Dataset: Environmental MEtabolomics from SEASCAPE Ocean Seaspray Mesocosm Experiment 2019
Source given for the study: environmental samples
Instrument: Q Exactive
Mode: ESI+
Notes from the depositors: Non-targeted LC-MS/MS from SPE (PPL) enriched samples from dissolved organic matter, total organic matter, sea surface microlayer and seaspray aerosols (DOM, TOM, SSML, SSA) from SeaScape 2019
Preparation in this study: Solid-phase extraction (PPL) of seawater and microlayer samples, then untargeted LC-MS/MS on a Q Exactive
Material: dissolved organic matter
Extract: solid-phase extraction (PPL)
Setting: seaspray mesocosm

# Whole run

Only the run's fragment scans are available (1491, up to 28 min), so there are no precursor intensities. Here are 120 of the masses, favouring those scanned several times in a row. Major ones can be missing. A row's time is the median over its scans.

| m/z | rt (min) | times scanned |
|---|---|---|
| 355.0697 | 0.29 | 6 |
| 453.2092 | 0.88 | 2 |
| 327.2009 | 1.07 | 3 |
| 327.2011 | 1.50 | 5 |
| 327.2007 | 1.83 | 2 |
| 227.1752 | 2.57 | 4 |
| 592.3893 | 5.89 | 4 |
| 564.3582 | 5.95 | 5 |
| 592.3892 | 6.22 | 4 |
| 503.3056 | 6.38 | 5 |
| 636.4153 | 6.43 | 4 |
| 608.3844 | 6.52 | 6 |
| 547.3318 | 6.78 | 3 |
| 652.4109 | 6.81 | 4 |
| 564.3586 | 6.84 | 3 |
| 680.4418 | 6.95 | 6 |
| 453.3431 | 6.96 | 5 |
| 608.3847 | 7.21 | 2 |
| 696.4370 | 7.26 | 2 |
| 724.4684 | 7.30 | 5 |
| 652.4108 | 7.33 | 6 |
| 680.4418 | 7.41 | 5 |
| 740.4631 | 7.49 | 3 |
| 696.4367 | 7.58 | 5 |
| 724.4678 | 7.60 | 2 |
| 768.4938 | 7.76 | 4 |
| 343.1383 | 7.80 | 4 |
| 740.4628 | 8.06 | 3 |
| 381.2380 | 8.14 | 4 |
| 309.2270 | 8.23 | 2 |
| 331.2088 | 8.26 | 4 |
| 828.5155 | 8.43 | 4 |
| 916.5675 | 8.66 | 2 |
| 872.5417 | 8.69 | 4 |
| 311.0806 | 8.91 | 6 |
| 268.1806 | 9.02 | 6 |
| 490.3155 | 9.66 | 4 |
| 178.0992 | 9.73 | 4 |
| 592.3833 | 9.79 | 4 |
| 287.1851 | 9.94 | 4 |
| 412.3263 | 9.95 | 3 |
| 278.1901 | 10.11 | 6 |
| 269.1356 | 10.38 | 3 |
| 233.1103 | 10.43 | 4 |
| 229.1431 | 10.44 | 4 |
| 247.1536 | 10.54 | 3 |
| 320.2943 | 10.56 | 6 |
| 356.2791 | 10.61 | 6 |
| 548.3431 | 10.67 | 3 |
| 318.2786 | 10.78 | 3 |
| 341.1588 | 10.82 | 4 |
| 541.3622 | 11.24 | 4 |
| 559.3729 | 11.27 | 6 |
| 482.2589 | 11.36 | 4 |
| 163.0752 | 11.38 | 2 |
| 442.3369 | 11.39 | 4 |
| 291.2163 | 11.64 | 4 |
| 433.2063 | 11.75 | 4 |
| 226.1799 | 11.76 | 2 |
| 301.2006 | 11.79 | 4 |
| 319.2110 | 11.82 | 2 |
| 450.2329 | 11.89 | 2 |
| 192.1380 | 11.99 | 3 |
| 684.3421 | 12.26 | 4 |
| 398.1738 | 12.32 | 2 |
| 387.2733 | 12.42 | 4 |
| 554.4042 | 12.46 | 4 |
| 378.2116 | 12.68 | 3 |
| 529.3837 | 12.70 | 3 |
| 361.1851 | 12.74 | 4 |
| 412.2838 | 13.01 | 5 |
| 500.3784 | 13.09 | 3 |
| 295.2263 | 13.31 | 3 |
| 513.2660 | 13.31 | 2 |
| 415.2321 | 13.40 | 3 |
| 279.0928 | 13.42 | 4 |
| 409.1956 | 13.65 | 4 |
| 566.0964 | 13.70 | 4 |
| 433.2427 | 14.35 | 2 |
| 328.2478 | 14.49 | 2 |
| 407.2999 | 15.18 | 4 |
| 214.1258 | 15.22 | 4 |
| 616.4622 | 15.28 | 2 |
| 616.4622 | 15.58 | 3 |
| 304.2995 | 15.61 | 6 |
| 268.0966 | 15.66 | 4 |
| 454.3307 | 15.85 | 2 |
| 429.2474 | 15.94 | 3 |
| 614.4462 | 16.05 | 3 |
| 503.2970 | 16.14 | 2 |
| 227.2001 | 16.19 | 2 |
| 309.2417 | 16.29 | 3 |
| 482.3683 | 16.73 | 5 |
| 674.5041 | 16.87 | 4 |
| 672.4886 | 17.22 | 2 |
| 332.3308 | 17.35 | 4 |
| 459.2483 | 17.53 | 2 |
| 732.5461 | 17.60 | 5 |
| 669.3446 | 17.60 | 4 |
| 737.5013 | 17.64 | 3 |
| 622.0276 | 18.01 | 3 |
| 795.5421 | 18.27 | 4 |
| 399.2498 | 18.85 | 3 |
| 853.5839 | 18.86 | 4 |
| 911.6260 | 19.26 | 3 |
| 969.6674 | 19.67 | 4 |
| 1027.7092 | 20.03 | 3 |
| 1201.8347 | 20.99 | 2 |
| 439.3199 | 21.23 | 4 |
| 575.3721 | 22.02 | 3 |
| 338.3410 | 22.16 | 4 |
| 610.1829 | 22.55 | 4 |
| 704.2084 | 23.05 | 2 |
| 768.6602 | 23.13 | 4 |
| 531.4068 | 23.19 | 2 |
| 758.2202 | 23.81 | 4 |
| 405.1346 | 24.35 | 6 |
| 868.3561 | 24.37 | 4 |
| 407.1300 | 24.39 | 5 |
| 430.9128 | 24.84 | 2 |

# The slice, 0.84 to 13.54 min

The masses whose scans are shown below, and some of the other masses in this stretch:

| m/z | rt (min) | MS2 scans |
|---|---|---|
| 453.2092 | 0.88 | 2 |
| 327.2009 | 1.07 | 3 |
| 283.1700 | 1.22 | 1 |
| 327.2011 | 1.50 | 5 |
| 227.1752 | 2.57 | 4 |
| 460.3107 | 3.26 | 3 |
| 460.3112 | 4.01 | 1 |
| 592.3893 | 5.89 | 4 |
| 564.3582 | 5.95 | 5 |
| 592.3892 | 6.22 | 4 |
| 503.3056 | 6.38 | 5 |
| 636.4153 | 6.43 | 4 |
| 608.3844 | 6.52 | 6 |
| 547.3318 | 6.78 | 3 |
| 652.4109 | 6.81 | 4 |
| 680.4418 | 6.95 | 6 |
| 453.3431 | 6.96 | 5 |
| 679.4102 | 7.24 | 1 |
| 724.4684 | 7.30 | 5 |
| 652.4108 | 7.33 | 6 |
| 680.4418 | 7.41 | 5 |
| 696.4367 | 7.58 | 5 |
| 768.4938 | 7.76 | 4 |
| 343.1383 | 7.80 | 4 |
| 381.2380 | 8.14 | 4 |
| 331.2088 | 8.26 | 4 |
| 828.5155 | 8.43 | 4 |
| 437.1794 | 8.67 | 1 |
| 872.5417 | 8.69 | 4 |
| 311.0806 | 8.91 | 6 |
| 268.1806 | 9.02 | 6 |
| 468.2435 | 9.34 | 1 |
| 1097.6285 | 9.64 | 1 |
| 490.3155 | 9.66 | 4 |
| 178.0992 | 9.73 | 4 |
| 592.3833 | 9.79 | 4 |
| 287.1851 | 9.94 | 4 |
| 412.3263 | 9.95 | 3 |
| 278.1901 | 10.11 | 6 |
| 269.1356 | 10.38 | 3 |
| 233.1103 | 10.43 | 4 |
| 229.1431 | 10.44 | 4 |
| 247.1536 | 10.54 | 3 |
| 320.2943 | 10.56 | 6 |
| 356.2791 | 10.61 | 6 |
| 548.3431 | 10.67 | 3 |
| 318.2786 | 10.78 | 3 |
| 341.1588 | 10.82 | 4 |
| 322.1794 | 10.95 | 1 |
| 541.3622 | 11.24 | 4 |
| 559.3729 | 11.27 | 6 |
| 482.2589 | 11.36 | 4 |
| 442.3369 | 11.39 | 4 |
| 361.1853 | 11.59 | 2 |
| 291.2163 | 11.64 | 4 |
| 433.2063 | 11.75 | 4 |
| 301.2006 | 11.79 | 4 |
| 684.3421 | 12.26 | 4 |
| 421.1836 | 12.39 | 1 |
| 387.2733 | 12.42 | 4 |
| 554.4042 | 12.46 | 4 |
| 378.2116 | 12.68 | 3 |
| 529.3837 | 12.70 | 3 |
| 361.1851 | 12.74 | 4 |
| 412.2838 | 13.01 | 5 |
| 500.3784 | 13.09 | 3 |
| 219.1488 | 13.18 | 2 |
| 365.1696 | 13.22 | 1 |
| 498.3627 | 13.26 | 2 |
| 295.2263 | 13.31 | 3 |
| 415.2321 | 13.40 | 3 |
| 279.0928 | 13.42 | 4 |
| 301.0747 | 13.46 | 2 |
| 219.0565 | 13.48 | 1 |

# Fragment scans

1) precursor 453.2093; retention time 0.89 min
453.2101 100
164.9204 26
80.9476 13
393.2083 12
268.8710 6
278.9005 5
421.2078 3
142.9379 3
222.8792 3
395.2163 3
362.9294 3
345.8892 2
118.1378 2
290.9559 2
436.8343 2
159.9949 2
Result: Ion formula probably C18H38KO10+. Another ion of the same compound would help confirm this.

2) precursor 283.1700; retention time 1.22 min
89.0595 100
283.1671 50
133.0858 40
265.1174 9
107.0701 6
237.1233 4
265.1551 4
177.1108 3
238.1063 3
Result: Fragments with one fitting formula: 133.0858 C6H13O3+, 107.0701 C4H11O3+, 89.0595 C4H9O2+. Often a marker: 133.0858 (polyethylene glycol unit), 89.0595 (polyethylene glycol unit); isomers are possible.

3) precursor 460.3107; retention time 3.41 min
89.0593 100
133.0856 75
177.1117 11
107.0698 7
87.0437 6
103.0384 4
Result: Tentatively PEG-10EO, CCOCCOCCOCCOCCOCCOCCOCCOCCOCCO (C20H42O10, [M+NH4]+). Class: Organooxygen compounds.
Chance of each structure for C20H42O10 [M+NH4]+:
PEG-10EO, CCOCCOCCOCCOCCOCCOCCOCCOCCOCCO 53%
not listed 47%
Fragment ions:
177.1117 = C8H17O4+
133.0856 = C6H13O3+
107.0698 = C4H11O3+
103.0384 = C4H7O3+
89.0593 = C4H9O2+
87.0437 = C4H7O2+

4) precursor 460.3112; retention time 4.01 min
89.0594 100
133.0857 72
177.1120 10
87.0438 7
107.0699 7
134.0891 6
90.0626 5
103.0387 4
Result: Tentatively PEG-10EO, CCOCCOCCOCCOCCOCCOCCOCCOCCOCCO (C20H42O10, [M+NH4]+). Class: Organooxygen compounds.
Chance of each structure for C20H42O10 [M+NH4]+:
PEG-10EO, CCOCCOCCOCCOCCOCCOCCOCCOCCOCCO 53%
not listed 47%
Fragment ions:
177.1120 = C8H17O4+
133.0857 = C6H13O3+
107.0699 = C4H11O3+
103.0387 = C4H7O3+
89.0594 = C4H9O2+
87.0438 = C4H7O2+

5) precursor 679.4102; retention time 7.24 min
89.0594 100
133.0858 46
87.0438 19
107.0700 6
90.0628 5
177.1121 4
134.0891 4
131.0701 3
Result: Likely HO-PEG15-OH, OCCOCCOCCOCCOCCOCCOCCOCCOCCOCCOCCOCCOCCOCCOCCO (C30H62O16, [M+H]+). Class: Organooxygen compounds.
Chance of each structure for C30H62O16 [M+H]+:
HO-PEG15-OH, OCCOCCOCCOCCOCCOCCOCCOCCOCCOCCOCCOCCOCCOCCOCCO 86%
not listed 14%
Fragment ions:
177.1121 = C8H17O4+
133.0858 = C6H13O3+
107.0700 = C4H11O3+
89.0594 = C4H9O2+
87.0438 = C4H7O2+

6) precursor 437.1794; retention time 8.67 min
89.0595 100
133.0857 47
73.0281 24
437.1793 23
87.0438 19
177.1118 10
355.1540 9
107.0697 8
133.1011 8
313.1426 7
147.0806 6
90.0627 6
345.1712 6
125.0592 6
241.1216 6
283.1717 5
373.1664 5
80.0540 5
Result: Ranked ion formulas (unconfirmed): C22H29O9+, score 0.58. The first would be C22H28O9 as [M+H]+. Under C22H29O9+: assigned product ions: 355.1540 C21H23O5+, 313.1426 C19H21O4+, 241.1216 C16H17O2+, 177.1118 C8H17O4+, 147.0806 C10H11O+, 133.1011 C10H13+, 133.0857 C6H13O3+, 125.0592 C7H9O2+, 107.0697 C4H11O3+, 89.0595 C4H9O2+, 87.0438 C4H7O2+, 73.0281 C3H5O2+.

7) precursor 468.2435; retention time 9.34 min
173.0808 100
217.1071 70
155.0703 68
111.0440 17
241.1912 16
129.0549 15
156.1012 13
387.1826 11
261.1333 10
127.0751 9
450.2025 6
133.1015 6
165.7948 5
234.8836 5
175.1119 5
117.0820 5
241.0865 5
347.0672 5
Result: Ion C20H38NO11+, likely [M+NH4]+ of C20H34O11; structure open. Class: Carboxylic acids and derivatives.
Chance of each structure for C20H34O11 [M+NH4]+:
O=C(O)CCCCC(=O)OCCOCCOCCOCCOC(=O)CCCCC(=O)O 7%
O=C(CCCCC(=O)OCCOCCOC(=O)CCCCC(=O)OCCO)OCCO (in silico) 5%
not listed 88%
Fragment ions:
261.1333 = C12H21O6+
217.1071 = C10H17O5+
175.1119 = C12H15O+
173.0808 = C8H13O4+
156.1012 = C8H14NO2+
155.0703 = C8H11O3+
133.1015 = C10H13+
129.0549 = C6H9O3+
127.0751 = C7H11O2+
111.0440 = C6H7O2+

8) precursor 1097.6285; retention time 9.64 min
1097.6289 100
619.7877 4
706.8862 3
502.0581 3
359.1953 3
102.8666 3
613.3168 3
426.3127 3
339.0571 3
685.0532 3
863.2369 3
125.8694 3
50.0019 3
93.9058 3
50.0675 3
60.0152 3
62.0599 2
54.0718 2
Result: Ion formula probably C48H98NaO25+. Another ion of the same compound would help confirm this.

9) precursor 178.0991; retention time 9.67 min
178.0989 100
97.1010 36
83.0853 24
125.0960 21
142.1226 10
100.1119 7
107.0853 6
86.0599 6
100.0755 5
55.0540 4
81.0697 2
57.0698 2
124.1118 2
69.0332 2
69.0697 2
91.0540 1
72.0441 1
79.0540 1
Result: Tentatively 8-chlorooctanamide, NC(=O)CCCCCCCCl (C8H16ClNO, [M+H]+). Class: Fatty Acyls.
Chance of each structure for C8H16ClNO [M+H]+:
8-chlorooctanamide, NC(=O)CCCCCCCCl 64%
not listed 36%
Fragment ions:
178.0989 = C8H17ClNO+ precursor
142.1226 = C8H16NO+
124.1118 = C8H14N+
100.1119 = C6H14N+
100.0755 = C5H10NO+
97.1010 = C7H13+
86.0599 = C4H8NO+
83.0853 = C6H11+
81.0697 = C6H9+
69.0697 = C5H9+
69.0332 = C4H5O+
57.0698 = C4H9+
55.0540 = C4H7+

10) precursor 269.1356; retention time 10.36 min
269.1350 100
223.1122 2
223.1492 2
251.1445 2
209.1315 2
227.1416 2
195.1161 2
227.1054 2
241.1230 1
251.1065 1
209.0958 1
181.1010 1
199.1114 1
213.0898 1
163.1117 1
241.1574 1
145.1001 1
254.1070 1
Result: Probably not a sample metabolite as such: calcium adduct ion, CaC12H25N2S+.

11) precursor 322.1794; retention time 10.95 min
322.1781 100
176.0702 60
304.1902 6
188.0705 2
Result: Ion formula probably C21H24NO2+.
Fragment ions:
322.1781 = C21H24NO2+ precursor
176.0702 = C10H10NO2+

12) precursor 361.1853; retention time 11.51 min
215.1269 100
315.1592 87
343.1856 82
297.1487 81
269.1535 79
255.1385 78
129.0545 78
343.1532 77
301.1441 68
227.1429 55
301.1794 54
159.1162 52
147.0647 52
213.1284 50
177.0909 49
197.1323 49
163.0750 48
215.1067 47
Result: Ion formula C17H29O8+; adduct and structure open. This scan alone may not settle the call.

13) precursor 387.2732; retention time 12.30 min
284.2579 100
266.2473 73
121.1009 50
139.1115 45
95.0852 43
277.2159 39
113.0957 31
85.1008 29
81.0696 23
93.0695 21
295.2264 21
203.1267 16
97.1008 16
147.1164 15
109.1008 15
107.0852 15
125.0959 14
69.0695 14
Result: Ion formula C21H39O6+; adduct and structure open.
Fragment ions:
295.2264 = C18H31O3+
277.2159 = C18H29O2+
203.1267 = C10H19O4+
147.1164 = C11H15+
139.1115 = C9H15O+
125.0959 = C8H13O+
121.1009 = C9H13+
113.0957 = C7H13O+
109.1008 = C8H13+
107.0852 = C8H11+
97.1008 = C7H13+
95.0852 = C7H11+
93.0695 = C7H9+
85.1008 = C6H13+
81.0696 = C6H9+
69.0695 = C5H9+

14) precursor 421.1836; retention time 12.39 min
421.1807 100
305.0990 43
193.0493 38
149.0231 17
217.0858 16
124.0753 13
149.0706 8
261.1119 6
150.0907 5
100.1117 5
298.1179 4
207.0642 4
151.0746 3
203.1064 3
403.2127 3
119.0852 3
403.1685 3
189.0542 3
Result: Ion formula probably C20H30NaO8+. This scan alone may not settle the call.
Fragment ions:
421.1807 = C20H30NaO8+ precursor
305.0990 = C14H18NaO6+
261.1119 = C15H17O4+
217.0858 = C13H13O3+
207.0642 = C11H11O4+
203.1064 = C13H15O2+
193.0493 = C10H9O4+
189.0542 = C11H9O3+
151.0746 = C9H11O2+
149.0231 = C8H5O3+
119.0852 = C9H11+

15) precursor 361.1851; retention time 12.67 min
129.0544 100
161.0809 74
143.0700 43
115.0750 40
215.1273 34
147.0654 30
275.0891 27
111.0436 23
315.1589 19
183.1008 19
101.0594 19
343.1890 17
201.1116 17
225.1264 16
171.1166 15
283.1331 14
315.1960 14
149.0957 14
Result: Ion C17H29O8+, likely [M+H]+ of C17H28O8; structure open.
Fragment ions:
225.1264 = C16H17O+
215.1273 = C11H19O4+
201.1116 = C10H17O4+
183.1008 = C10H15O3+
171.1166 = C13H15+
161.0809 = C7H13O4+
149.0957 = C10H13O+
147.0654 = C6H11O4+
143.0700 = C7H11O3+
129.0544 = C6H9O3+
115.0750 = C6H11O2+
111.0436 = C6H7O2+
101.0594 = C5H9O2+

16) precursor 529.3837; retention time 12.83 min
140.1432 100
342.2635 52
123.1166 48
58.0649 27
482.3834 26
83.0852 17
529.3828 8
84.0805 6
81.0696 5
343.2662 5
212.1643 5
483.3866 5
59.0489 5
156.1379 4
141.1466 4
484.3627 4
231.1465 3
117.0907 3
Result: Ion C28H53N2O7+, likely [M+H]+ of C28H52N2O7; structure open.
Fragment ions:
529.3828 = C28H53N2O7+ precursor
342.2635 = C19H36NO4+
212.1643 = C12H22NO2+
156.1379 = C9H18NO+
140.1432 = C9H18N+
123.1166 = C9H15+
84.0805 = C5H10N+
83.0852 = C6H11+
81.0696 = C6H9+
59.0489 = C3H7O+
58.0649 = C3H8N+

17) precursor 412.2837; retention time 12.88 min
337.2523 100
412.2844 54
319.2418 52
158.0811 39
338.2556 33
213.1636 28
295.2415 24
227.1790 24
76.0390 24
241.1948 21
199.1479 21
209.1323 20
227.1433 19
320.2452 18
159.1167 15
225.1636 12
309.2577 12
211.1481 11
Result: Ion C26H38NO3+, likely [M+H-2H2O]+ of C26H41NO5; structure open. Class: Steroids and steroid derivatives.
Fragment ions:
412.2844 = C26H38NO3+ precursor
337.2523 = C24H33O+
319.2418 = C24H31+
309.2577 = C23H33+
295.2415 = C22H31+
241.1948 = C18H25+
227.1790 = C17H23+
227.1433 = C16H19O+
225.1636 = C17H21+
213.1636 = C16H21+
211.1481 = C16H19+
209.1323 = C16H17+
199.1479 = C15H19+
159.1167 = C12H15+
158.0811 = C7H12NO3+
76.0390 = C2H6NO2+

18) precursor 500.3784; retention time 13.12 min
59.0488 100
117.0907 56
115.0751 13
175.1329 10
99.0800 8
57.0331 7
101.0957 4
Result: Likely PPG (8), CC(O)COC(C)COC(C)COC(C)COC(C)COC(C)COC(C)COC(C)CO (C24H50O9, [M+NH4]+). Class: Organooxygen compounds.
Chance of each structure for C24H50O9 [M+NH4]+:
PPG (8), CC(O)COC(C)COC(C)COC(C)COC(C)COC(C)COC(C)COC(C)CO 72%
CC(O)COC(C)COC(C)COC(C)COCC(C)OCC(C)OCC(C)OCC(C)O 6%
not listed 22%
Fragment ions:
175.1329 = C9H19O3+
117.0907 = C6H13O2+
115.0751 = C6H11O2+
99.0800 = C6H11O+
59.0488 = C3H7O+
57.0331 = C3H5O+

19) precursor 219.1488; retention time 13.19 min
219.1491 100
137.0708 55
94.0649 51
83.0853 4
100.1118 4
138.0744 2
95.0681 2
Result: Likely 1-cyclohexyl-3-phenylurea, O=C(Nc1ccccc1)NC1CCCCC1 (C13H18N2O, [M+H]+).
Chance of each structure for C13H18N2O [M+H]+:
1-cyclohexyl-3-phenylurea, O=C(Nc1ccccc1)NC1CCCCC1 76%
not listed 24%
Fragment ions:
219.1491 = C13H19N2O+ precursor
137.0708 = C7H9N2O+
100.1118 = C6H14N+
94.0649 = C6H8N+
83.0853 = C6H11+

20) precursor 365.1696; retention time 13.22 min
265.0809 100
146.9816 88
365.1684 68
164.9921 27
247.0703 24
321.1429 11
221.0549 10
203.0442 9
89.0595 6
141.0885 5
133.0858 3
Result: Likely bis(2-butoxyethyl) 2-hydroxyethyl phosphate, CCCCOCCOP(=O)(OCCO)OCCOCCCC (C14H31O7P, [M+Na]+). Class: Organic phosphoric acids and derivatives.
Chance of each structure for C14H31O7P [M+Na]+:
bis(2-butoxyethyl) 2-hydroxyethyl phosphate, CCCCOCCOP(=O)(OCCO)OCCOCCCC 73%
not listed 27%
Fragment ions:
365.1684 = C14H31NaO7P+ precursor
321.1429 = C12H27NaO6P+
265.0809 = C8H19NaO6P+
247.0703 = C8H17NaO5P+
221.0549 = C6H15NaO5P+
203.0442 = C6H13NaO4P+
164.9921 = C2H7NaO5P+
146.9816 = C2H5NaO4P+
141.0885 = C6H14NaO2+
89.0595 = C4H9O2+

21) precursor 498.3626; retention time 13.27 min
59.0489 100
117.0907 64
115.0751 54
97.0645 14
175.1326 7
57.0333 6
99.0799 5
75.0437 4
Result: Ion C24H52NO9+, likely [M+NH4]+ of C24H48O9; structure open.
Fragment ions:
175.1326 = C9H19O3+
117.0907 = C6H13O2+
115.0751 = C6H11O2+
99.0799 = C6H11O+
97.0645 = C6H9O+
59.0489 = C3H7O+
57.0333 = C3H5O+

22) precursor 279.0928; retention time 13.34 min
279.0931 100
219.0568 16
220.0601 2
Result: Ion formula probably C18H16OP+. This scan alone may not settle the call.

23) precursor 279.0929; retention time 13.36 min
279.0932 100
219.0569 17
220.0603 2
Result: Ion formula probably C18H16OP+. This scan alone may not settle the call.

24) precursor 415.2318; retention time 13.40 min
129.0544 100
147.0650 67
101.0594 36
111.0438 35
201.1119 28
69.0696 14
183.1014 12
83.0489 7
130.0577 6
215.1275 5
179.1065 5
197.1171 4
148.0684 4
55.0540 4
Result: Ion C21H35O8+, likely [M+H]+ of C21H34O8; structure open.
Fragment ions:
215.1275 = C11H19O4+
201.1119 = C10H17O4+
197.1171 = C11H17O3+
183.1014 = C10H15O3+
179.1065 = C11H15O2+
147.0650 = C6H11O4+
129.0544 = C6H9O3+
111.0438 = C6H7O2+
101.0594 = C5H9O2+
83.0489 = C5H7O+
69.0696 = C5H9+

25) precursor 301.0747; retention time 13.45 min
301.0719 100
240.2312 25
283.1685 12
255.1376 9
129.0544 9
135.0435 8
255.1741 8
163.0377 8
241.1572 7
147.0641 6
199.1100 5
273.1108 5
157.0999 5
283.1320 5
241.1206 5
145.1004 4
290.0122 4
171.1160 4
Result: Ion formula probably C18H15NaOP+. Another ion of the same compound would help confirm this.

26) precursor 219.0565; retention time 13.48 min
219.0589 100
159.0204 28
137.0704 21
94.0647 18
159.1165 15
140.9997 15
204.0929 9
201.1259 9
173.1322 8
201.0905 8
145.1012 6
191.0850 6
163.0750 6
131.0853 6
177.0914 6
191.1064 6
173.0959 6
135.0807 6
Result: Fragments with one fitting formula: 131.0853 C10H11+, 94.0647 C6H8N+.

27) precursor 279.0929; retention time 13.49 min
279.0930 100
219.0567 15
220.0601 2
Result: Ion formula probably C18H16OP+. This scan alone may not settle the call.

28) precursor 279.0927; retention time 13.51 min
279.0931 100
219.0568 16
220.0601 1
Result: Ion formula probably C18H16OP+. This scan alone may not settle the call.

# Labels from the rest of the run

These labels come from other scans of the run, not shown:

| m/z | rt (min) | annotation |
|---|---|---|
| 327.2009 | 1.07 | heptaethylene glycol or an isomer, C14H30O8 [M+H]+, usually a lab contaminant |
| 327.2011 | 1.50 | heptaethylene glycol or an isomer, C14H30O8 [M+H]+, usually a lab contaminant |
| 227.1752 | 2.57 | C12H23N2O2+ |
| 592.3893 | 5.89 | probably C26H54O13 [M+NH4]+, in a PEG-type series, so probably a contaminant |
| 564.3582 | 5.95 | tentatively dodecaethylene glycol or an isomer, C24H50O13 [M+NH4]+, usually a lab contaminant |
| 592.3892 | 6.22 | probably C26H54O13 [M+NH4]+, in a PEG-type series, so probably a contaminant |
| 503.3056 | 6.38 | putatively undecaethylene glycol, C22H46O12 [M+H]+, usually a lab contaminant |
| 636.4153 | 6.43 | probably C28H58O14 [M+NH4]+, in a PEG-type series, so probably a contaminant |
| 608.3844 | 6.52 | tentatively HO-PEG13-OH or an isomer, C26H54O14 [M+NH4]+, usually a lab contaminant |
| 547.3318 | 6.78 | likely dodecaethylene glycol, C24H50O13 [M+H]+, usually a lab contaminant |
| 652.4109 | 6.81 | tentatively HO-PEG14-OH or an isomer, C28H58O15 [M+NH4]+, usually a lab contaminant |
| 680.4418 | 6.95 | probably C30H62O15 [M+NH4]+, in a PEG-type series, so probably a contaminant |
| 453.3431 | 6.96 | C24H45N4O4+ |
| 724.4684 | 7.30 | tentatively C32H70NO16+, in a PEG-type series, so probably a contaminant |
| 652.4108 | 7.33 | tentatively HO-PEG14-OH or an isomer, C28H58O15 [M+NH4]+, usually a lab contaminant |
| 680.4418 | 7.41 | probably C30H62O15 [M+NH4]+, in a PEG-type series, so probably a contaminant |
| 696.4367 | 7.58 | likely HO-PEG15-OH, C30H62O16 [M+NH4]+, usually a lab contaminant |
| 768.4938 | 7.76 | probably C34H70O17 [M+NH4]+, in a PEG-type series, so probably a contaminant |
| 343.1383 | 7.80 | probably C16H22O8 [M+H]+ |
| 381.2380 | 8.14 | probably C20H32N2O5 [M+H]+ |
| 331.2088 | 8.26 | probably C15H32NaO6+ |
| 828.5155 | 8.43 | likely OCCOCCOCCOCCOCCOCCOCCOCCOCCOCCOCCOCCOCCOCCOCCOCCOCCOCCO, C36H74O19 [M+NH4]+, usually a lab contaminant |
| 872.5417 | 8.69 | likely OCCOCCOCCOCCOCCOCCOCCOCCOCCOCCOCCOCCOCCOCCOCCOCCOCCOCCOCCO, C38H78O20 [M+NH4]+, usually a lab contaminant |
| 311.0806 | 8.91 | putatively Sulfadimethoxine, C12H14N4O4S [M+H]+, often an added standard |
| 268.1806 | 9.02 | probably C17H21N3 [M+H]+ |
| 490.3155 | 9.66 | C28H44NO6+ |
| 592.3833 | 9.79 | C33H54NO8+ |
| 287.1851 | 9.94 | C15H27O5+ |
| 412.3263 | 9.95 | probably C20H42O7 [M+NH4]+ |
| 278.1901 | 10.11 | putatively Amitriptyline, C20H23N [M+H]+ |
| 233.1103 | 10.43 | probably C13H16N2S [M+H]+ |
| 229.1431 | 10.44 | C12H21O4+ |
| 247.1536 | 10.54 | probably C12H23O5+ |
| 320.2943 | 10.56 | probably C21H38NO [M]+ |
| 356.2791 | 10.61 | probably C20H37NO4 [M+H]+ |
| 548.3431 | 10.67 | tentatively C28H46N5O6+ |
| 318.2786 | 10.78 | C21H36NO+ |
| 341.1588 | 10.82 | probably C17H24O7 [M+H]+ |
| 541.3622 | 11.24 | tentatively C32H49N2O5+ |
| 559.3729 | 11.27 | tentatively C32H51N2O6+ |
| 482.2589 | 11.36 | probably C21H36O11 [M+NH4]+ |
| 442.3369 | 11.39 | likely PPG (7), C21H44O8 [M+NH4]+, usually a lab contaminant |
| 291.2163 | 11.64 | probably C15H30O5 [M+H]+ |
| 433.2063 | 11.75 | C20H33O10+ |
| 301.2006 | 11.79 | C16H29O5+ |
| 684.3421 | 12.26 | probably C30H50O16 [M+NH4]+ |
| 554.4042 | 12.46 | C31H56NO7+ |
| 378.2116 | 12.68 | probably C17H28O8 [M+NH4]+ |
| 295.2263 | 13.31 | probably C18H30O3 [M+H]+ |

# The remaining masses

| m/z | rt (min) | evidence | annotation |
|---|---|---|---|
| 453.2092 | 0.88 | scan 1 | tentatively C18H38KO10+ |
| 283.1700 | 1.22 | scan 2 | no label |
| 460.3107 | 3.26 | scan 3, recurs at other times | tentatively PEG-10EO, C20H42O10 [M+NH4]+, usually a lab contaminant (perhaps background, or a peak's tail) |
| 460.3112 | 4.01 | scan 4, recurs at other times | tentatively PEG-10EO, C20H42O10 [M+NH4]+, usually a lab contaminant (perhaps background, or a peak's tail) |
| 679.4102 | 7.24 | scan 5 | likely HO-PEG15-OH, C30H62O16 [M+H]+, usually a lab contaminant |
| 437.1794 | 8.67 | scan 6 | no label |
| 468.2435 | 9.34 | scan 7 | probably C20H34O11 [M+NH4]+ |
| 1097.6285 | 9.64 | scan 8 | tentatively C48H98NaO25+ |
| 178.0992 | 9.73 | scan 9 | tentatively 8-chlorooctanamide, C8H16ClNO [M+H]+ |
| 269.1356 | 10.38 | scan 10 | probably a calcium adduct ion |
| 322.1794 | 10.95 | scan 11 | tentatively C21H24NO2+ |
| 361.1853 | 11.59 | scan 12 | probably C17H29O8+ |
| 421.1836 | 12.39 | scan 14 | tentatively C20H30NaO8+ |
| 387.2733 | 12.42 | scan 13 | C21H39O6+ |
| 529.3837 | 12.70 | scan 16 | probably C28H52N2O7 [M+H]+ |
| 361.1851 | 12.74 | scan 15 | probably C17H28O8 [M+H]+ |
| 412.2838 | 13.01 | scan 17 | probably C26H41NO5 [M+H-2H2O]+ |
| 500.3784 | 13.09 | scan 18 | likely PPG (8), C24H50O9 [M+NH4]+, usually a lab contaminant |
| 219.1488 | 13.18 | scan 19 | likely 1-cyclohexyl-3-phenylurea, C13H18N2O [M+H]+ |
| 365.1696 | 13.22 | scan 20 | likely bis(2-butoxyethyl) 2-hydroxyethyl phosphate, C14H31O7P [M+Na]+, usually a lab contaminant |
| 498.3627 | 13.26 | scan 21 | probably C24H48O9 [M+NH4]+ |
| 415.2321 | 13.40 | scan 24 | probably C21H34O8 [M+H]+ |
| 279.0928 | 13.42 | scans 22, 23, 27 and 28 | tentatively C18H16OP+ |
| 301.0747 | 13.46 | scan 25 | tentatively C18H15NaOP+ |
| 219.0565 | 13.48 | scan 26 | no label |